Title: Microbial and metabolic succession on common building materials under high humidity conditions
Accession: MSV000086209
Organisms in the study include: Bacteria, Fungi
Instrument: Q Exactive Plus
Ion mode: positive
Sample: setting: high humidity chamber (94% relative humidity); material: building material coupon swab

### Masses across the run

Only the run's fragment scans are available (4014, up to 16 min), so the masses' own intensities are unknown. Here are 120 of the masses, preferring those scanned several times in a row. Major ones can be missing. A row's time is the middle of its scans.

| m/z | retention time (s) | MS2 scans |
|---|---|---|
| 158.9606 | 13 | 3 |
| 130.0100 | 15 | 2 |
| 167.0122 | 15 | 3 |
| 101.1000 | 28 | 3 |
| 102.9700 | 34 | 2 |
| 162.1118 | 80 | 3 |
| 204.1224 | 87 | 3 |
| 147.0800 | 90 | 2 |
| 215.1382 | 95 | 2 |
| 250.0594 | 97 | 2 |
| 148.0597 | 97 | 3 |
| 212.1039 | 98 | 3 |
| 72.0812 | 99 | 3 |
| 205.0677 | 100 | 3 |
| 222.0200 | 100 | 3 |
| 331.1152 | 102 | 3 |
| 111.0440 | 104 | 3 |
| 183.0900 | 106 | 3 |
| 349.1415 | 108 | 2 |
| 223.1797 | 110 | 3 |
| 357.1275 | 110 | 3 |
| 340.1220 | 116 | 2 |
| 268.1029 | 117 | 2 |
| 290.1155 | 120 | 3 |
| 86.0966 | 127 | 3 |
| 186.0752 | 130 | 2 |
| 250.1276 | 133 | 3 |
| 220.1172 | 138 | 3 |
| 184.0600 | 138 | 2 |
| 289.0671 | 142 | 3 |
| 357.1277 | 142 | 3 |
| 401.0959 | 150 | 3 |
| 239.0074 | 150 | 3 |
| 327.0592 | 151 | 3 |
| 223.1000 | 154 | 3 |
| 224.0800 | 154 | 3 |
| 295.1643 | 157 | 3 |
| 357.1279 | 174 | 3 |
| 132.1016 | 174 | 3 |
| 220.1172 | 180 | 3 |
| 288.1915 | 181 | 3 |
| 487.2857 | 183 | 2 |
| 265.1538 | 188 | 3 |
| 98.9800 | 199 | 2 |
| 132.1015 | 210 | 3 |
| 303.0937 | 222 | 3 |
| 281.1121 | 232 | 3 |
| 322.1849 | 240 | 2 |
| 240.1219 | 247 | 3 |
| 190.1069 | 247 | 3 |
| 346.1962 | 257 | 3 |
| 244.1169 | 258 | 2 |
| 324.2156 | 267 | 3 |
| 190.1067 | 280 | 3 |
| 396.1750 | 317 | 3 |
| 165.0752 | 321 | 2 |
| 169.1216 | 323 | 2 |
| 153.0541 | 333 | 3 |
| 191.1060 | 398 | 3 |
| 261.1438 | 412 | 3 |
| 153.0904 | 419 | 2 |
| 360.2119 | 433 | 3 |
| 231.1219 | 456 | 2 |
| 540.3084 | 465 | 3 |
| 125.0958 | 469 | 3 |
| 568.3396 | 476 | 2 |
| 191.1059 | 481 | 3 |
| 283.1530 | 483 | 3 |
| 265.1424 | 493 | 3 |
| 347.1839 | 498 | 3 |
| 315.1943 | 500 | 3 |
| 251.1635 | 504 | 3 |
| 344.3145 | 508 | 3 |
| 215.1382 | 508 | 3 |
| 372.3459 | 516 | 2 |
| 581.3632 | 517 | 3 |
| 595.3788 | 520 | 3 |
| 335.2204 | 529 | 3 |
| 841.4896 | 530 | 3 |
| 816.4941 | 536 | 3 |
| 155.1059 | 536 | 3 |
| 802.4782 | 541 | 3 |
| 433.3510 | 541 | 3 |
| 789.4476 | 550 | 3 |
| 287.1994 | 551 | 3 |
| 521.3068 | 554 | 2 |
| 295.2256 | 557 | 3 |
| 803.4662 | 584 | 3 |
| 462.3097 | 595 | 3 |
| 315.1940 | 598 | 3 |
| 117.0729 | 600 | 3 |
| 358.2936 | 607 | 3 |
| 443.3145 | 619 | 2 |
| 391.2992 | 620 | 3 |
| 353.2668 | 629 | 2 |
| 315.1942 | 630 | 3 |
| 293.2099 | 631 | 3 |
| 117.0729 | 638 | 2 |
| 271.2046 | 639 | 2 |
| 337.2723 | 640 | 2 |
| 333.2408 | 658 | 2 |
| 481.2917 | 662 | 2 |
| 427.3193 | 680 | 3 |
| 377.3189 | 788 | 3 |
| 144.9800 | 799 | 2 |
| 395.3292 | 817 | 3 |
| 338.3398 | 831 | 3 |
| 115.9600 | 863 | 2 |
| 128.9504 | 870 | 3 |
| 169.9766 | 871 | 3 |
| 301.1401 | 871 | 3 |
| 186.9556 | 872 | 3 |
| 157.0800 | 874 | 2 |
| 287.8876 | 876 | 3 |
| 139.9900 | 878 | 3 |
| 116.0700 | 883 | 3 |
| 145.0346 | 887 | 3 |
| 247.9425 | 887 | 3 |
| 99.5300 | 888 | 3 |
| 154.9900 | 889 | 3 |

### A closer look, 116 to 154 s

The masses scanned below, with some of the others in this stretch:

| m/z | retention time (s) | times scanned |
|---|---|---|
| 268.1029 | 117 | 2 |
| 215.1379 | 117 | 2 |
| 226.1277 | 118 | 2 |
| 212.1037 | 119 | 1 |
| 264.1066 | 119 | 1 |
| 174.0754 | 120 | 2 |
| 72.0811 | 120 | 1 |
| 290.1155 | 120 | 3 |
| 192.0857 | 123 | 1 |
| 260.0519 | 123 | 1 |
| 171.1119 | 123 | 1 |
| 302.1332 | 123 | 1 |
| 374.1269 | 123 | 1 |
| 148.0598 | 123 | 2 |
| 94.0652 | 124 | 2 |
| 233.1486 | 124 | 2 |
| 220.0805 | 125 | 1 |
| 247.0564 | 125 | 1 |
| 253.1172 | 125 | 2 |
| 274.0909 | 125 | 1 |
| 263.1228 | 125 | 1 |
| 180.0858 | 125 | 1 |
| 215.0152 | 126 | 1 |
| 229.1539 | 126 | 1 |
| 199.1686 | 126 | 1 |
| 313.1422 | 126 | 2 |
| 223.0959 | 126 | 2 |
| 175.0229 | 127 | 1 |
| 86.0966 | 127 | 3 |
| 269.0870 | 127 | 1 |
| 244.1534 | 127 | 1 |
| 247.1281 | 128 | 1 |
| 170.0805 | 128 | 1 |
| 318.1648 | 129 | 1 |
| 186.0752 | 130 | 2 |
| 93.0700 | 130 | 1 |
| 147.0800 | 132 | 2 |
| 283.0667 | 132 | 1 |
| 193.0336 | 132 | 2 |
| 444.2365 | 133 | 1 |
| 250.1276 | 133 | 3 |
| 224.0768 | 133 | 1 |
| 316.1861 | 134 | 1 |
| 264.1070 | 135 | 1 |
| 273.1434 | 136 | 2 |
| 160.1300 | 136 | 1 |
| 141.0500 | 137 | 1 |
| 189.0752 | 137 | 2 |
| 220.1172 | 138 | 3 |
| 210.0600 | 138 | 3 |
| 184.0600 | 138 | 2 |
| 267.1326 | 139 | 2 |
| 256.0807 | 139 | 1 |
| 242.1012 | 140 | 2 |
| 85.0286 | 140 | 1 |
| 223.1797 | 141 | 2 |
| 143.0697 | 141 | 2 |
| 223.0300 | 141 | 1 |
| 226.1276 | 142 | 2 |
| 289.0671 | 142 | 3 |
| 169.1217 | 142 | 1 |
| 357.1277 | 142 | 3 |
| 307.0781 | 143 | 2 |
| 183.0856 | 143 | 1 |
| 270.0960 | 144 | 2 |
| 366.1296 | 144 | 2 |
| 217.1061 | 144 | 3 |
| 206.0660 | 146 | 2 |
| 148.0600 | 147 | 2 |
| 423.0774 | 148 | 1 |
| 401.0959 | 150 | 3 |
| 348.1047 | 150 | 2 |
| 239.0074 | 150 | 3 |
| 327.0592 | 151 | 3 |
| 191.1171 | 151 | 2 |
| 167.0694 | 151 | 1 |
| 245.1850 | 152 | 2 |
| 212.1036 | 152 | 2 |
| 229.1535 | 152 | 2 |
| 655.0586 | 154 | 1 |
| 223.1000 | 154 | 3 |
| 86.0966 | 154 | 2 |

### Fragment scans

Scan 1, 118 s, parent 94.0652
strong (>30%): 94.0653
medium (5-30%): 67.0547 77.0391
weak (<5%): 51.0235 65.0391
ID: The ion is C6H8N+. Confidence 1.00.
Annotated peaks: 51.0235 = C4H3+ loss of C2H5N; 65.0391 = C5H5+ loss of CH3N; 67.0547 = C5H7+ loss of HCN; 77.0391 = C6H5+ loss of NH3; 94.0653 = C6H8N+ (precursor)

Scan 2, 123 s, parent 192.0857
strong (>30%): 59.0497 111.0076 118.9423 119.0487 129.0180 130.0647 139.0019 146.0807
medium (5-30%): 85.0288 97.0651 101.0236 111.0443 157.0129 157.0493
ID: The ion is C7H14NO5+. Confidence 1.00.
Annotated peaks: 59.0497 = C3H7O+ loss of C4H7NO4; 85.0288 = C4H5O2+ loss of C3H9NO3; 97.0651 = C6H9O+ loss of CH5NO4; 101.0236 = C4H5O3+ loss of C3H9NO2; 111.0076 = C5H3O3+; 111.0443 = C6H7O2+; 129.0180 = C5H5O4+; 157.0493 = C7H9O4+ loss of H2O + NH3

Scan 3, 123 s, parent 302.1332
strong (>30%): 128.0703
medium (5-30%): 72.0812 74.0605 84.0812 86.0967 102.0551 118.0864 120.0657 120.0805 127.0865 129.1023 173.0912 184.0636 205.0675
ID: Ion formula probably C12H20N3O6+. Confidence 0.84. Likely class: Carboxylic acids and derivatives.
Annotated peaks: 72.0812 = C4H10N+; 74.0605 = C3H8NO+; 84.0812 = C5H10N+; 86.0967 = C5H12N+; 102.0551 = C4H8NO2+; 118.0864 = C5H12NO2+ loss of C7H8N2O4; 120.0657 = C4H10NO3+ loss of C8H10N2O3; 120.0805 = C8H10N+ loss of C4H10N2O6; 127.0865 = C6H11N2O+ loss of C6H9NO5; 128.0703 = C6H10NO2+ loss of C6H10N2O4; 129.1023 = C6H13N2O+ loss of C6H7NO5; 173.0912 = C7H13N2O3+ loss of C5H7NO3

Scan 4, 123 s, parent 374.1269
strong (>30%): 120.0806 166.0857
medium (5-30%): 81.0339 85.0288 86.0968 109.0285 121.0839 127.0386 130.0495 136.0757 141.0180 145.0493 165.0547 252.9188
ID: Ion formula probably C12H24NO12+. This scan alone may not settle the call. Confidence 0.84.
Annotated peaks: 81.0339 = C5H5O+; 85.0288 = C4H5O2+; 109.0285 = C6H5O2+; 127.0386 = C6H7O3+; 141.0180 = C6H5O4+; 145.0493 = C6H9O4+; 165.0547 = C9H9O3+; 166.0857 = C9H12NO2+

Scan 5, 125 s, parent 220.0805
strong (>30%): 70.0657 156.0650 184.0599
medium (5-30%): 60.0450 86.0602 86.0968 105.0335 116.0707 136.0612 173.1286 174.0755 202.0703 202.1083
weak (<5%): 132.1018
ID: Ion C8H14NO6+, likely [M+H]+ of C8H13NO6; structure open. Confidence 0.95. Likely class: Carboxylic acids and derivatives.
Annotated peaks: 60.0450 = C2H6NO+ loss of C6H8O5; 70.0657 = C4H8N+ loss of C4H6O6; 86.0602 = C4H8NO+ loss of C4H6O5; 86.0968 = C5H12N+ loss of C3H2O6; 105.0335 = C7H5O+; 116.0707 = C5H10NO2+ loss of C3H4O4; 132.1018 = C6H14NO2+ loss of C2O4; 136.0612 = C4H10NO4+ loss of C4H4O2; 156.0650 = C7H10NO3+ loss of CH2O2 + H2O; 174.0755 = C7H12NO4+ loss of CH2O2; 184.0599 = C8H10NO4+ loss of 2 H2O; 202.0703 = C8H12NO5+ loss of H2O

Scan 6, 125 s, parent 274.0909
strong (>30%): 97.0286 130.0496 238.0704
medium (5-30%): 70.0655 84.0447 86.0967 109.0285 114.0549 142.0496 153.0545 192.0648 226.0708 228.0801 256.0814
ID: The ion is C11H16NO7+. Confidence 0.99. Likely class: Carboxylic acids and derivatives.
Annotated peaks: 70.0655 = C4H8N+; 84.0447 = C4H6NO+ loss of C7H10O6; 86.0967 = C5H12N+ loss of C6H4O7; 97.0286 = C5H5O2+ loss of C6H11NO5; 109.0285 = C6H5O2+ loss of C5H11NO5; 114.0549 = C5H8NO2+ loss of C6H8O5; 130.0496 = C5H8NO3+ loss of C6H8O4; 142.0496 = C6H8NO3+ loss of C5H8O4; 153.0545 = C8H9O3+ loss of C3H7NO4; 192.0648 = C10H10NO3+; 226.0708 = C10H12NO5+ loss of CH4O2; 238.0704 = C11H12NO5+ loss of 2 H2O; 256.0814 = C11H14NO6+ loss of H2O
Ranked candidates for C11H17NO8 [M+H-H2O]+: N-Fructosyl pyroglutamate, O=C(O)C1CCC(=O)N1CC1(O)OC(CO)C(O)C1O, p=0.12; O=C(O)C1CCC(=O)N1CC1(O)OCC(O)C(O)C1O, p=0.07; O=C(CN1C(=O)CCC1C(=O)O)C(O)C(O)C(O)CO, p=0.04; something else, p=0.77

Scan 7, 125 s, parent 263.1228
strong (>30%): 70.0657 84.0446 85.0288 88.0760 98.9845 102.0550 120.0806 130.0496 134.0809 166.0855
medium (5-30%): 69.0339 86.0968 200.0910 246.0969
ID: Ion C10H19N2O6+, likely [M+H]+ of C10H18N2O6; structure open. Confidence 0.91. Likely class: Carboxylic acids and derivatives.
Annotated peaks: 69.0339 = C4H5O+ loss of C6H14N2O5; 70.0657 = C4H8N+ loss of C6H11NO6; 84.0446 = C4H6NO+ loss of C6H13NO5; 85.0288 = C4H5O2+ loss of C6H14N2O4; 86.0968 = C5H12N+ loss of C5H7NO6; 88.0760 = C4H10NO+ loss of C6H9NO5; 102.0550 = C4H8NO2+ loss of C6H11NO4; 120.0806 = C8H10N+; 130.0496 = C5H8NO3+ loss of C5H11NO3; 134.0809 = C5H12NO3+ loss of C5H7NO3; 166.0855 = C9H12NO2+; 200.0910 = C9H14NO4+ loss of CH5NO2; 246.0969 = C10H16NO6+ loss of NH3
Ranked candidates for C10H18N2O6 [M+H]+: NC(CCC(=O)NC(CCCO)C(=O)O)C(=O)O (in silico), p=0.05; CC(CO)C(NC(=O)CCC(N)C(=O)O)C(=O)O (in silico), p=0.05; something else, p=0.90

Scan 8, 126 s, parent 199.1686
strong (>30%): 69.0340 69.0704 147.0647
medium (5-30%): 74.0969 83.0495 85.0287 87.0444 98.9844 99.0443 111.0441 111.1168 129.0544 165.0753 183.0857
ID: The ion is C12H23O2+. Confidence 0.91.
Annotated peaks: 69.0340 = C4H5O+ loss of C8H18O; 69.0704 = C5H9+ loss of C7H14O2; 83.0495 = C5H7O+ loss of C7H16O; 85.0287 = C4H5O2+ loss of C8H18; 87.0444 = C4H7O2+ loss of C8H16; 99.0443 = C5H7O2+ loss of C7H16; 111.1168 = C8H15+ loss of C4H8O2

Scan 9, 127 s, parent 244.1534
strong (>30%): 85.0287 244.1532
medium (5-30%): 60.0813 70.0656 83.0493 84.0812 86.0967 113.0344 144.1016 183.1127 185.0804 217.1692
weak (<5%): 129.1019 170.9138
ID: acylcarnitine; CAR 5:1; C12H21NO4; [M+H]+.
Annotated peaks: 60.0813 = C3H10N+ loss of C9H12O4; 70.0656 = C4H8N+ loss of C8H14O4; 83.0493 = C5H7O+ loss of C7H15NO3; 84.0812 = C5H10N+ loss of C7H12O4; 85.0287 = C4H5O2+ loss of C8H17NO2; 86.0967 = C5H12N+ loss of C7H10O4; 144.1016 = C7H14NO2+ loss of C5H8O2; 185.0804 = C9H13O4+ loss of C3H9N; 244.1532 = C12H22NO4+ (precursor)

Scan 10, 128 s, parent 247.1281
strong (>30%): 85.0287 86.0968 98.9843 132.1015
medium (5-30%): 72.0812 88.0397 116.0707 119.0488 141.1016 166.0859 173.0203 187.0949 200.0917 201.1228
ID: Ion C10H19N2O5+, likely [M+H]+ of C10H18N2O5; structure open. Confidence 0.97. Likely class: Carboxylic acids and derivatives.
Annotated peaks: 72.0812 = C4H10N+ loss of C6H9NO5; 85.0287 = C4H5O2+ loss of C6H14N2O3; 86.0968 = C5H12N+ loss of C5H7NO5; 88.0397 = C3H6NO2+ loss of C7H13NO3; 116.0707 = C5H10NO2+ loss of C5H9NO3; 119.0488 = C8H7O+; 132.1015 = C6H14NO2+ loss of C4H5NO3; 141.1016 = C7H13N2O+ loss of C3H6O4; 166.0859 = C9H12NO2+; 200.0917 = C9H14NO4+ loss of CH5NO; 201.1228 = C9H17N2O3+ loss of CH2O2

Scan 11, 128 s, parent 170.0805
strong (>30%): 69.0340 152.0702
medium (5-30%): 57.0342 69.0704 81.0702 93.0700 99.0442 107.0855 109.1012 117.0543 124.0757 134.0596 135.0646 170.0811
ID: Ion C8H12NO3+, likely [M+H]+ of C8H11NO3; structure open. Confidence 0.73.
Annotated peaks: 57.0342 = C3H5O+ loss of C5H7NO2; 69.0340 = C4H5O+ loss of C4H7NO2; 69.0704 = C5H9+ loss of C3H3NO3; 81.0702 = C6H9+ loss of C2H3NO3; 93.0700 = C7H9+ loss of CH3NO3; 99.0442 = C5H7O2+ loss of C3H5NO; 117.0543 = C5H9O3+ loss of C3H3N; 124.0757 = C7H10NO+ loss of CH2O2; 134.0596 = C8H8NO+ loss of 2 H2O; 152.0702 = C8H10NO2+ loss of H2O; 170.0811 = C8H12NO3+ (precursor)

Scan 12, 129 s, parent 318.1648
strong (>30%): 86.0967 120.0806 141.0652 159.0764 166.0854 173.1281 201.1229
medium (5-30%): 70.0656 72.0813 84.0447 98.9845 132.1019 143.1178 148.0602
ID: Ion C13H24N3O6+, likely [M+H]+ of C13H23N3O6; structure open. Confidence 0.99.
Annotated peaks: 70.0656 = C4H8N+; 72.0813 = C4H10N+; 84.0447 = C4H6NO+; 86.0967 = C5H12N+; 120.0806 = C8H10N+ loss of C5H14N2O6; 132.1019 = C6H14NO2+ loss of C7H10N2O4; 141.0652 = C6H9N2O2+ loss of C7H15NO4; 143.1178 = C7H15N2O+ loss of C6H9NO5; 148.0602 = C5H10NO4+ loss of C8H14N2O2; 159.0764 = C6H11N2O3+ loss of C7H13NO3; 166.0854 = C9H12NO2+ loss of C4H12N2O4; 173.1281 = C8H17N2O2+ loss of C5H7NO4; 201.1229 = C9H17N2O3+ loss of C4H7NO3

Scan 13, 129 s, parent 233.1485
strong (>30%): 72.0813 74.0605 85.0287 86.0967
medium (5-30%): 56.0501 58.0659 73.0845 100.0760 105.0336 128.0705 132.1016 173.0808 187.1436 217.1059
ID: Ion C10H21N2O4+, likely [M+H]+ of C10H20N2O4; structure open. Confidence 0.94. Likely class: Carboxylic acids and derivatives.
Annotated peaks: 56.0501 = C3H6N+ loss of C7H15NO4; 58.0659 = C3H8N+ loss of C7H13NO4; 72.0813 = C4H10N+ loss of C6H11NO4; 74.0605 = C3H8NO+ loss of C7H13NO3; 85.0287 = C4H5O2+ loss of C6H16N2O2; 86.0967 = C5H12N+ loss of C5H9NO4; 100.0760 = C5H10NO+ loss of C5H11NO3; 105.0336 = C7H5O+; 128.0705 = C6H10NO2+ loss of C4H11NO2; 132.1016 = C6H14NO2+ loss of C4H7NO2; 173.0808 = C8H13O4+ loss of C2H8N2; 187.1436 = C9H19N2O2+ loss of CH2O2

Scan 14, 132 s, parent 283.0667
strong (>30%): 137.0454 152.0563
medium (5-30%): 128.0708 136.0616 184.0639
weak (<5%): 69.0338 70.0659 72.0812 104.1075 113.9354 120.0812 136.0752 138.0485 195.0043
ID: Fragments with one fitting formula: 137.0454 C5H5N4O+, 136.0616 C5H6N5+, 128.0708 C6H10NO2+. Tentative formulas, best first: C11H15N4OS2+ 0.37.

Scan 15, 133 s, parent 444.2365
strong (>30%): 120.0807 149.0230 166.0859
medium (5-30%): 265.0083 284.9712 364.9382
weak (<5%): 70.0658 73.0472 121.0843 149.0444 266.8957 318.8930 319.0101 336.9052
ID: Tentative formulas, best first: C25H34NO6+ 0.51. Under C25H34NO6+: assigned product ions: 166.0859 C9H12NO2+, 149.0230 C8H5O3+, 120.0807 C8H10N+, 70.0658 C4H8N+.

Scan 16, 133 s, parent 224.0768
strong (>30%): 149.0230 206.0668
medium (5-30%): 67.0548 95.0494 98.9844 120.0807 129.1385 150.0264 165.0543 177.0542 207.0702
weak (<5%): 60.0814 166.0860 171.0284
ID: Ion C8H10N5O3+, likely [M+H]+ of C8H9N5O3; structure open.

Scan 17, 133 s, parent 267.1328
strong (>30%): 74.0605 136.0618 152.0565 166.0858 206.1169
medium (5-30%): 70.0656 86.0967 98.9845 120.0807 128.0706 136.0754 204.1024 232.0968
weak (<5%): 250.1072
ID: The ion is C13H19N2O4+. Confidence 1.00. Likely class: Carboxylic acids and derivatives.
Annotated peaks: 70.0656 = C4H8N+ loss of C9H11NO4; 74.0605 = C3H8NO+ loss of C10H11NO3; 86.0967 = C5H12N+ loss of C8H7NO4; 120.0807 = C8H10N+ loss of C5H9NO4; 128.0706 = C6H10NO2+ loss of C7H9NO2; 136.0754 = C8H10NO+ loss of C5H9NO3; 166.0858 = C9H12NO2+ loss of C4H7NO2; 204.1024 = C12H14NO2+ loss of CH5NO2; 206.1169 = C12H16NO2+ loss of CH3NO2; 232.0968 = C13H14NO3+ loss of H2O + NH3; 250.1072 = C13H16NO4+ loss of NH3

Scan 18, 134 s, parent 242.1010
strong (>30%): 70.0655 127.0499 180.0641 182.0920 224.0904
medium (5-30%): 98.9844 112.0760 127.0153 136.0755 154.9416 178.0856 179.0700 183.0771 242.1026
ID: Ion formula probably C11H16NO5+. This scan alone may not settle the call.

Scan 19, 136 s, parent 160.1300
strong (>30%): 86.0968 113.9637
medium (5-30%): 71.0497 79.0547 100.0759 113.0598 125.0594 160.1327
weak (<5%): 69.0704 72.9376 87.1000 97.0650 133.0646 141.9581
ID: Ion formula probably C8H18NO2+. Confidence 0.89.
Annotated peaks: 71.0497 = C4H7O+ loss of C4H11NO; 79.0547 = C6H7+; 86.0968 = C5H12N+ loss of C3H6O2; 97.0650 = C6H9O+; 100.0759 = C5H10NO+ loss of C3H8O; 160.1327 = C8H18NO2+ (precursor)

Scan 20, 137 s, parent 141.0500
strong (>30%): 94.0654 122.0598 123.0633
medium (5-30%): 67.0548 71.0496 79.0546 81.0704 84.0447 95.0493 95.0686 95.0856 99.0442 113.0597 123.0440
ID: Fragments with one fitting formula: 94.0654 C6H8N+, 81.0704 C6H9+, 79.0546 C6H7+, 67.0548 C5H7+.

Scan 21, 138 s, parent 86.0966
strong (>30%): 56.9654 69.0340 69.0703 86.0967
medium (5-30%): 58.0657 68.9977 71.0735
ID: Losses from the precursor: NH3 to 69.0703, C2H4 to 58.0657. Fragments with one fitting formula: 69.0703 C5H9+, 58.0657 C3H8N+.

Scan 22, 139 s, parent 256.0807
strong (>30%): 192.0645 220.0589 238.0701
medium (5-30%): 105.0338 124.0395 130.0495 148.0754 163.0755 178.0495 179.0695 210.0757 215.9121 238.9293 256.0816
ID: Ion C11H14NO6+, likely [M+H]+ of C11H13NO6; structure open. Confidence 0.88.
Annotated peaks: 105.0338 = C7H5O+ loss of C4H9NO5; 124.0395 = C6H6NO2+ loss of C5H8O4; 130.0495 = C5H8NO3+ loss of C6H6O3; 148.0754 = C9H10NO+ loss of C2H4O5; 163.0755 = C10H11O2+ loss of CH3NO4; 178.0495 = C9H8NO3+ loss of C2H6O3; 179.0695 = C10H11O3+ loss of CH3NO3; 192.0645 = C10H10NO3+ loss of CH2O2 + H2O; 210.0757 = C10H12NO4+ loss of CH2O2; 238.0701 = C11H12NO5+ loss of H2O; 256.0816 = C11H14NO6+ (precursor)
Ranked candidates for C11H13NO6 [M+H]+: O=Cc1ccc(CO)n1C(CCC(=O)O)C(=O)O (in silico), p=0.13; something else, p=0.87

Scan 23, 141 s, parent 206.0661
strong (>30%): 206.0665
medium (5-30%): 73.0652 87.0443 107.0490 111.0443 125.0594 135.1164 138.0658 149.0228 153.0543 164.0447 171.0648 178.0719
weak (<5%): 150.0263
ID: Ion formula probably C7H12NO6+. This scan alone may not settle the call.

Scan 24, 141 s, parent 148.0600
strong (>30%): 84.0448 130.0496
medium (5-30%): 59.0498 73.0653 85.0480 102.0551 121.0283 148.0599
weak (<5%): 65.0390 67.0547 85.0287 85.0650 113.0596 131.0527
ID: glutamic acid, C5H9NO4, [M+H]+, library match (level 2). SMILES C(=O)(O)CCC(N)C(=O)O. (Carboxylic acids and derivatives).
Annotated peaks: 84.0448 = C4H6NO+ loss of CH2O2 + H2O; 85.0287 = C4H5O2+ loss of CH5NO2; 102.0551 = C4H8NO2+ loss of CH2O2; 130.0496 = C5H8NO3+ loss of H2O; 148.0599 = C5H10NO4+ (precursor)

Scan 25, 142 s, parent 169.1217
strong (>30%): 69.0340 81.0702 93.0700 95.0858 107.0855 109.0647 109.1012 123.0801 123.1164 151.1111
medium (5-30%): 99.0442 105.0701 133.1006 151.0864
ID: The ion is C10H17O2+. Confidence 1.00.
Annotated peaks: 69.0340 = C4H5O+ loss of C6H12O; 81.0702 = C6H9+ loss of C4H8O2; 93.0700 = C7H9+ loss of C3H8O2; 95.0858 = C7H11+ loss of C3H6O2; 99.0442 = C5H7O2+ loss of C5H10; 105.0701 = C8H9+; 107.0855 = C8H11+ loss of C2H6O2; 109.0647 = C7H9O+ loss of C3H8O; 109.1012 = C8H13+ loss of C2H4O2; 123.0801 = C8H11O+ loss of C2H6O; 123.1164 = C9H15+ loss of CH2O2; 133.1006 = C10H13+ loss of 2 H2O; 151.1111 = C10H15O+ loss of H2O

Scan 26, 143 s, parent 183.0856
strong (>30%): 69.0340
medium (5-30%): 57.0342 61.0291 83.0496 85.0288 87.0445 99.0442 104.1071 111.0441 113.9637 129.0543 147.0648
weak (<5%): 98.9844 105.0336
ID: Tentative: Mannitol (C6H14O6, [M+H]+), OCC(O)C(O)C(O)C(O)CO, or a close isomer. Class: Organooxygen compounds.
Annotated peaks: 57.0342 = C3H5O+; 61.0291 = C2H5O2+ loss of C4H10O4; 69.0340 = C4H5O+; 83.0496 = C5H7O+; 85.0288 = C4H5O2+; 87.0445 = C4H7O2+; 99.0442 = C5H7O2+; 111.0441 = C6H7O2+; 129.0543 = C6H9O3+ loss of 3 H2O; 147.0648 = C6H11O4+ loss of 2 H2O

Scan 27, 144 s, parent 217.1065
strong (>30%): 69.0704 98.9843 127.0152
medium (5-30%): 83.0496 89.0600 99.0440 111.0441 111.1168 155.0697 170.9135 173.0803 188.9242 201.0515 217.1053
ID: Ion formula probably C10H17O5+. This scan alone may not settle the call. Some main peaks are unassigned, so the spectrum may be mixed.

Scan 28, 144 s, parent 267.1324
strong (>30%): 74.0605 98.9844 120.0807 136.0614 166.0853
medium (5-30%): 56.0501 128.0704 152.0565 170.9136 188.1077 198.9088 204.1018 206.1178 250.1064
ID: The ion is C13H19N2O4+. Confidence 1.00. Likely class: Carboxylic acids and derivatives.
Annotated peaks: 56.0501 = C3H6N+; 74.0605 = C3H8NO+ loss of C10H11NO3; 120.0807 = C8H10N+ loss of C5H9NO4; 128.0704 = C6H10NO2+ loss of C7H9NO2; 166.0853 = C9H12NO2+ loss of C4H7NO2; 188.1077 = C12H14NO+ loss of CH5NO3; 204.1018 = C12H14NO2+ loss of CH5NO2; 206.1178 = C12H16NO2+ loss of CH3NO2; 250.1064 = C13H16NO4+ loss of NH3

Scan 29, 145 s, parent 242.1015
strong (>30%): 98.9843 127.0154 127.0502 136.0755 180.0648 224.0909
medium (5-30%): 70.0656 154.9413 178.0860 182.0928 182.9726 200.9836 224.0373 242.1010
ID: Ion formula probably C11H16NO5+. This scan alone may not settle the call. Confidence 0.88.
Annotated peaks: 70.0656 = C4H8N+ loss of C7H8O5; 136.0755 = C8H10NO+ loss of C3H6O4; 178.0860 = C10H12NO2+ loss of CH2O2 + H2O; 180.0648 = C9H10NO3+ loss of C2H6O2; 182.0928 = C10H14O3+•; 224.0909 = C11H14NO4+ loss of H2O; 242.1010 = C11H16NO5+ (precursor)

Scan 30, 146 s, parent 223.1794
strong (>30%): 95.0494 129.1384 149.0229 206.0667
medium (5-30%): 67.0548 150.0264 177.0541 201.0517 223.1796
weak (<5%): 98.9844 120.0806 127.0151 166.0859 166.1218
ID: The ion is C13H23N2O+. This scan alone may not settle the call. Some main peaks are unassigned, so the spectrum may be mixed.

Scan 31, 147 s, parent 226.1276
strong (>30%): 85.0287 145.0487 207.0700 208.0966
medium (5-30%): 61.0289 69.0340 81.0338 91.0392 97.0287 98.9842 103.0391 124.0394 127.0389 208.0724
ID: Tentatively Eleutheroside C, CCOC1OC(CO)C(O)C(O)C1O or a related isomer (C8H16O6, [M+NH4]+). Confidence 0.58. Likely class: Organooxygen compounds.
Annotated peaks: 61.0289 = C2H5O2+ loss of C6H15NO4; 69.0340 = C4H5O+; 81.0338 = C5H5O+; 85.0287 = C4H5O2+; 91.0392 = C3H7O3+ loss of C5H13NO3; 97.0287 = C5H5O2+; 103.0391 = C4H7O3+; 127.0389 = C6H7O3+; 145.0487 = C6H9O4+

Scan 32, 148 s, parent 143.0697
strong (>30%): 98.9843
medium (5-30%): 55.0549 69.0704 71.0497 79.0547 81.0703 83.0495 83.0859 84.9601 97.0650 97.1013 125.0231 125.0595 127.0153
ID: Ion C7H11O3+, likely [M+H]+ of C7H10O3; structure open. Some main peaks are unassigned, so the spectrum may be mixed.

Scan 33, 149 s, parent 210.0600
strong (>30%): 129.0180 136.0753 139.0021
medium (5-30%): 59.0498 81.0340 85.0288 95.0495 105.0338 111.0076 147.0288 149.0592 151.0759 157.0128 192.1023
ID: Ion C6H12NO7+, likely [M+NH4]+ of C6H8O7; structure open. Confidence 0.97.
Annotated peaks: 59.0498 = C3H7O+ loss of C3H5NO6; 81.0340 = C5H5O+; 85.0288 = C4H5O2+ loss of C2H7NO5; 111.0076 = C5H3O3+; 129.0180 = C5H5O4+; 147.0288 = C5H7O5+ loss of CH5NO2; 157.0128 = C6H5O5+ loss of 2 H2O + NH3
Ranked candidates for C6H8O7 [M+NH4]+: Citric acid, O=C(O)CC(O)(CC(=O)O)C(=O)O, p=0.26; 2-(dioxiran-3-ylmethyl)-2-hydroxybutanedioic acid, O=C(O)CC(O)(CC1OO1)C(=O)O, p=0.03; something else, p=0.71

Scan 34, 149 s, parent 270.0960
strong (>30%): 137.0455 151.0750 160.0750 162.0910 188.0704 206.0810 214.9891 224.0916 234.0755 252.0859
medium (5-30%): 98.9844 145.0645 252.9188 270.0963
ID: Ion C12H16NO6+, likely [M+H]+ of C12H15NO6; structure open. Confidence 0.96.
Annotated peaks: 145.0645 = C10H9O+ loss of C2H7NO5; 151.0750 = C9H11O2+ loss of C3H5NO4; 160.0750 = C10H10NO+ loss of C2H6O5; 162.0910 = C10H12NO+ loss of C2H4O5; 188.0704 = C11H10NO2+; 206.0810 = C11H12NO3+ loss of CH2O2 + H2O; 224.0916 = C11H14NO4+ loss of CH2O2; 234.0755 = C12H12NO4+ loss of 2 H2O; 252.0859 = C12H14NO5+ loss of H2O; 270.0963 = C12H16NO6+ (precursor)
Ranked candidates for C12H15NO6 [M+H]+: NC(CC(O)(Cc1ccc(O)cc1)C(=O)O)C(=O)O, p=0.19; something else, p=0.81

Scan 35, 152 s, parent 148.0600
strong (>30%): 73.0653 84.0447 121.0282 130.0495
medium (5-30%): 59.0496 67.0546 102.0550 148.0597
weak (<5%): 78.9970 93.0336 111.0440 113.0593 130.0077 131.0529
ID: glutamic acid, NC(CCC(=O)O)C(=O)O; C5H9NO4, [M+H]+. No standard was run. Confidence 0.92. Likely class: Carboxylic acids and derivatives.
Annotated peaks: 59.0496 = C3H7O+ loss of C2H3NO3; 73.0653 = C4H9O+ loss of CHNO3; 84.0447 = C4H6NO+ loss of CH2O2 + H2O; 102.0550 = C4H8NO2+ loss of CH2O2; 130.0495 = C5H8NO3+ loss of H2O; 148.0597 = C5H10NO4+ (precursor)
Ranked candidates for C5H9NO4 [M+H]+: glutamic acid, NC(CCC(=O)O)C(=O)O, p=0.92; something else, p=0.08

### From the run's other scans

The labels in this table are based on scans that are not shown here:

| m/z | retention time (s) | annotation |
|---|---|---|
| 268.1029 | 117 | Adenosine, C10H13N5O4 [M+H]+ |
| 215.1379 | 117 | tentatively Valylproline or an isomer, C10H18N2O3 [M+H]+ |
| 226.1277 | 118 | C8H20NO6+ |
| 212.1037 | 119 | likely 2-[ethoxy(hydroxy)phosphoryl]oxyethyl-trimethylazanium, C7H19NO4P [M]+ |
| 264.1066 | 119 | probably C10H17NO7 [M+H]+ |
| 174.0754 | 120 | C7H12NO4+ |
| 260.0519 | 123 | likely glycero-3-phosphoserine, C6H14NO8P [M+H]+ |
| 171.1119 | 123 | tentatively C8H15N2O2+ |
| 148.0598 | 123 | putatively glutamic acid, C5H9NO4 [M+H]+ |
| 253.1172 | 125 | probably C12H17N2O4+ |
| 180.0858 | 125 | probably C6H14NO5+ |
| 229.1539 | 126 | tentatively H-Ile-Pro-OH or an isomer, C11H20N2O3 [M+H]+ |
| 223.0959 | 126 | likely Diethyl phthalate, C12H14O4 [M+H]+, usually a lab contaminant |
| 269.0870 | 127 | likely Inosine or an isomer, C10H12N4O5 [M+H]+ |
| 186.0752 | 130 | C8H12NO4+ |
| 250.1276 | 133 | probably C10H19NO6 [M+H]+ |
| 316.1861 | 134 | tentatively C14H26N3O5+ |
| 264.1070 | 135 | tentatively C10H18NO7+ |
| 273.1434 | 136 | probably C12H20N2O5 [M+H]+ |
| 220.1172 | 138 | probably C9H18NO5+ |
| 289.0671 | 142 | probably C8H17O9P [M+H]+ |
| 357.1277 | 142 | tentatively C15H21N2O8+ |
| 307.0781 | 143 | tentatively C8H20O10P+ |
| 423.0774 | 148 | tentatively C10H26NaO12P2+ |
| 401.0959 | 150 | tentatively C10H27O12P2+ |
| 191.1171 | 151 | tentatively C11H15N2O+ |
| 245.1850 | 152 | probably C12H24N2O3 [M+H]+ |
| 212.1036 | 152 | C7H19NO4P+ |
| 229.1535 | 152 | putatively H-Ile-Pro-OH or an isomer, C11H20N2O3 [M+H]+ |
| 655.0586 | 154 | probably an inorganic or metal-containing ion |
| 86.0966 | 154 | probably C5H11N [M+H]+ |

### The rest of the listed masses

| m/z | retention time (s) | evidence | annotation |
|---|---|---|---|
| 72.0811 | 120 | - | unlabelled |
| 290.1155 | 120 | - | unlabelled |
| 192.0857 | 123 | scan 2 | C7H14NO5+ |
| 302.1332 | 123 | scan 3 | tentatively C12H20N3O6+ |
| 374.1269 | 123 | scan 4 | tentatively C12H24NO12+ |
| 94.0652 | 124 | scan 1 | C6H8N+ |
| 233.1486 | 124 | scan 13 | probably C10H20N2O4 [M+H]+ |
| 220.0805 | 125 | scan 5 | probably C8H13NO6 [M+H]+ |
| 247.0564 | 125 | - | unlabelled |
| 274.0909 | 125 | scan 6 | C11H16NO7+ |
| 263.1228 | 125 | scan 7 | probably C10H18N2O6 [M+H]+ |
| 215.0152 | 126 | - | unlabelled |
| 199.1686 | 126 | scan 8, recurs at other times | C12H23O2+ (perhaps background, or a peak's tail) |
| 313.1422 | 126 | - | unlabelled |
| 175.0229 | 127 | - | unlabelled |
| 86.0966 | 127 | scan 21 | unlabelled |
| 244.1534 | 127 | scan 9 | CAR 5:1, C12H21NO4 [M+H]+ |
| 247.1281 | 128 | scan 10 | probably C10H18N2O5 [M+H]+ |
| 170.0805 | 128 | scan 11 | probably C8H11NO3 [M+H]+ |
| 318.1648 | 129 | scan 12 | probably C13H23N3O6 [M+H]+ |
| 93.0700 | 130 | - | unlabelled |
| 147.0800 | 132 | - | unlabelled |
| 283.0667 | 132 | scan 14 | unlabelled |
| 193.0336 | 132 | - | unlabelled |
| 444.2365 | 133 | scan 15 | unlabelled |
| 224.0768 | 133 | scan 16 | probably C8H9N5O3 [M+H]+ |
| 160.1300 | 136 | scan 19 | tentatively C8H18NO2+ |
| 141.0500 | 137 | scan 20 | unlabelled |
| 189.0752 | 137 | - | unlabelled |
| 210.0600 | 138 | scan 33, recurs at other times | probably C6H8O7 [M+NH4]+ (perhaps background, or a peak's tail) |
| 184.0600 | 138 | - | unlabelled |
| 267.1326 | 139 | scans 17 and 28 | C13H19N2O4+ |
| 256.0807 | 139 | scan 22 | probably C11H13NO6 [M+H]+ |
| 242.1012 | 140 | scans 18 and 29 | tentatively C11H16NO5+ |
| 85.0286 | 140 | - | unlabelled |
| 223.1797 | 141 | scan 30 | probably C13H23N2O+ (the spectrum may be mixed) |
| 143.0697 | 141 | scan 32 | probably C7H10O3 [M+H]+ (the spectrum may be mixed) |
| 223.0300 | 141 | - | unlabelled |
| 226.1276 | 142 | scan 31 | tentatively Eleutheroside C or an isomer, C8H16O6 [M+NH4]+ |
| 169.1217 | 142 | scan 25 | C10H17O2+ |
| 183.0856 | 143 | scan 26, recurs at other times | tentatively Mannitol or an isomer, C6H14O6 [M+H]+ (perhaps background, or a peak's tail) |
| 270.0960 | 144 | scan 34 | probably C12H15NO6 [M+H]+ |
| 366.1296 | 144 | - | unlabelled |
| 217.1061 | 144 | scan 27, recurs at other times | tentatively C10H17O5+ (the spectrum may be mixed) (perhaps background, or a peak's tail) |
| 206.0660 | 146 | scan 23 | tentatively C7H12NO6+ |
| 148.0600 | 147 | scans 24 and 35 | putatively glutamic acid, C5H9NO4 [M+H]+ |
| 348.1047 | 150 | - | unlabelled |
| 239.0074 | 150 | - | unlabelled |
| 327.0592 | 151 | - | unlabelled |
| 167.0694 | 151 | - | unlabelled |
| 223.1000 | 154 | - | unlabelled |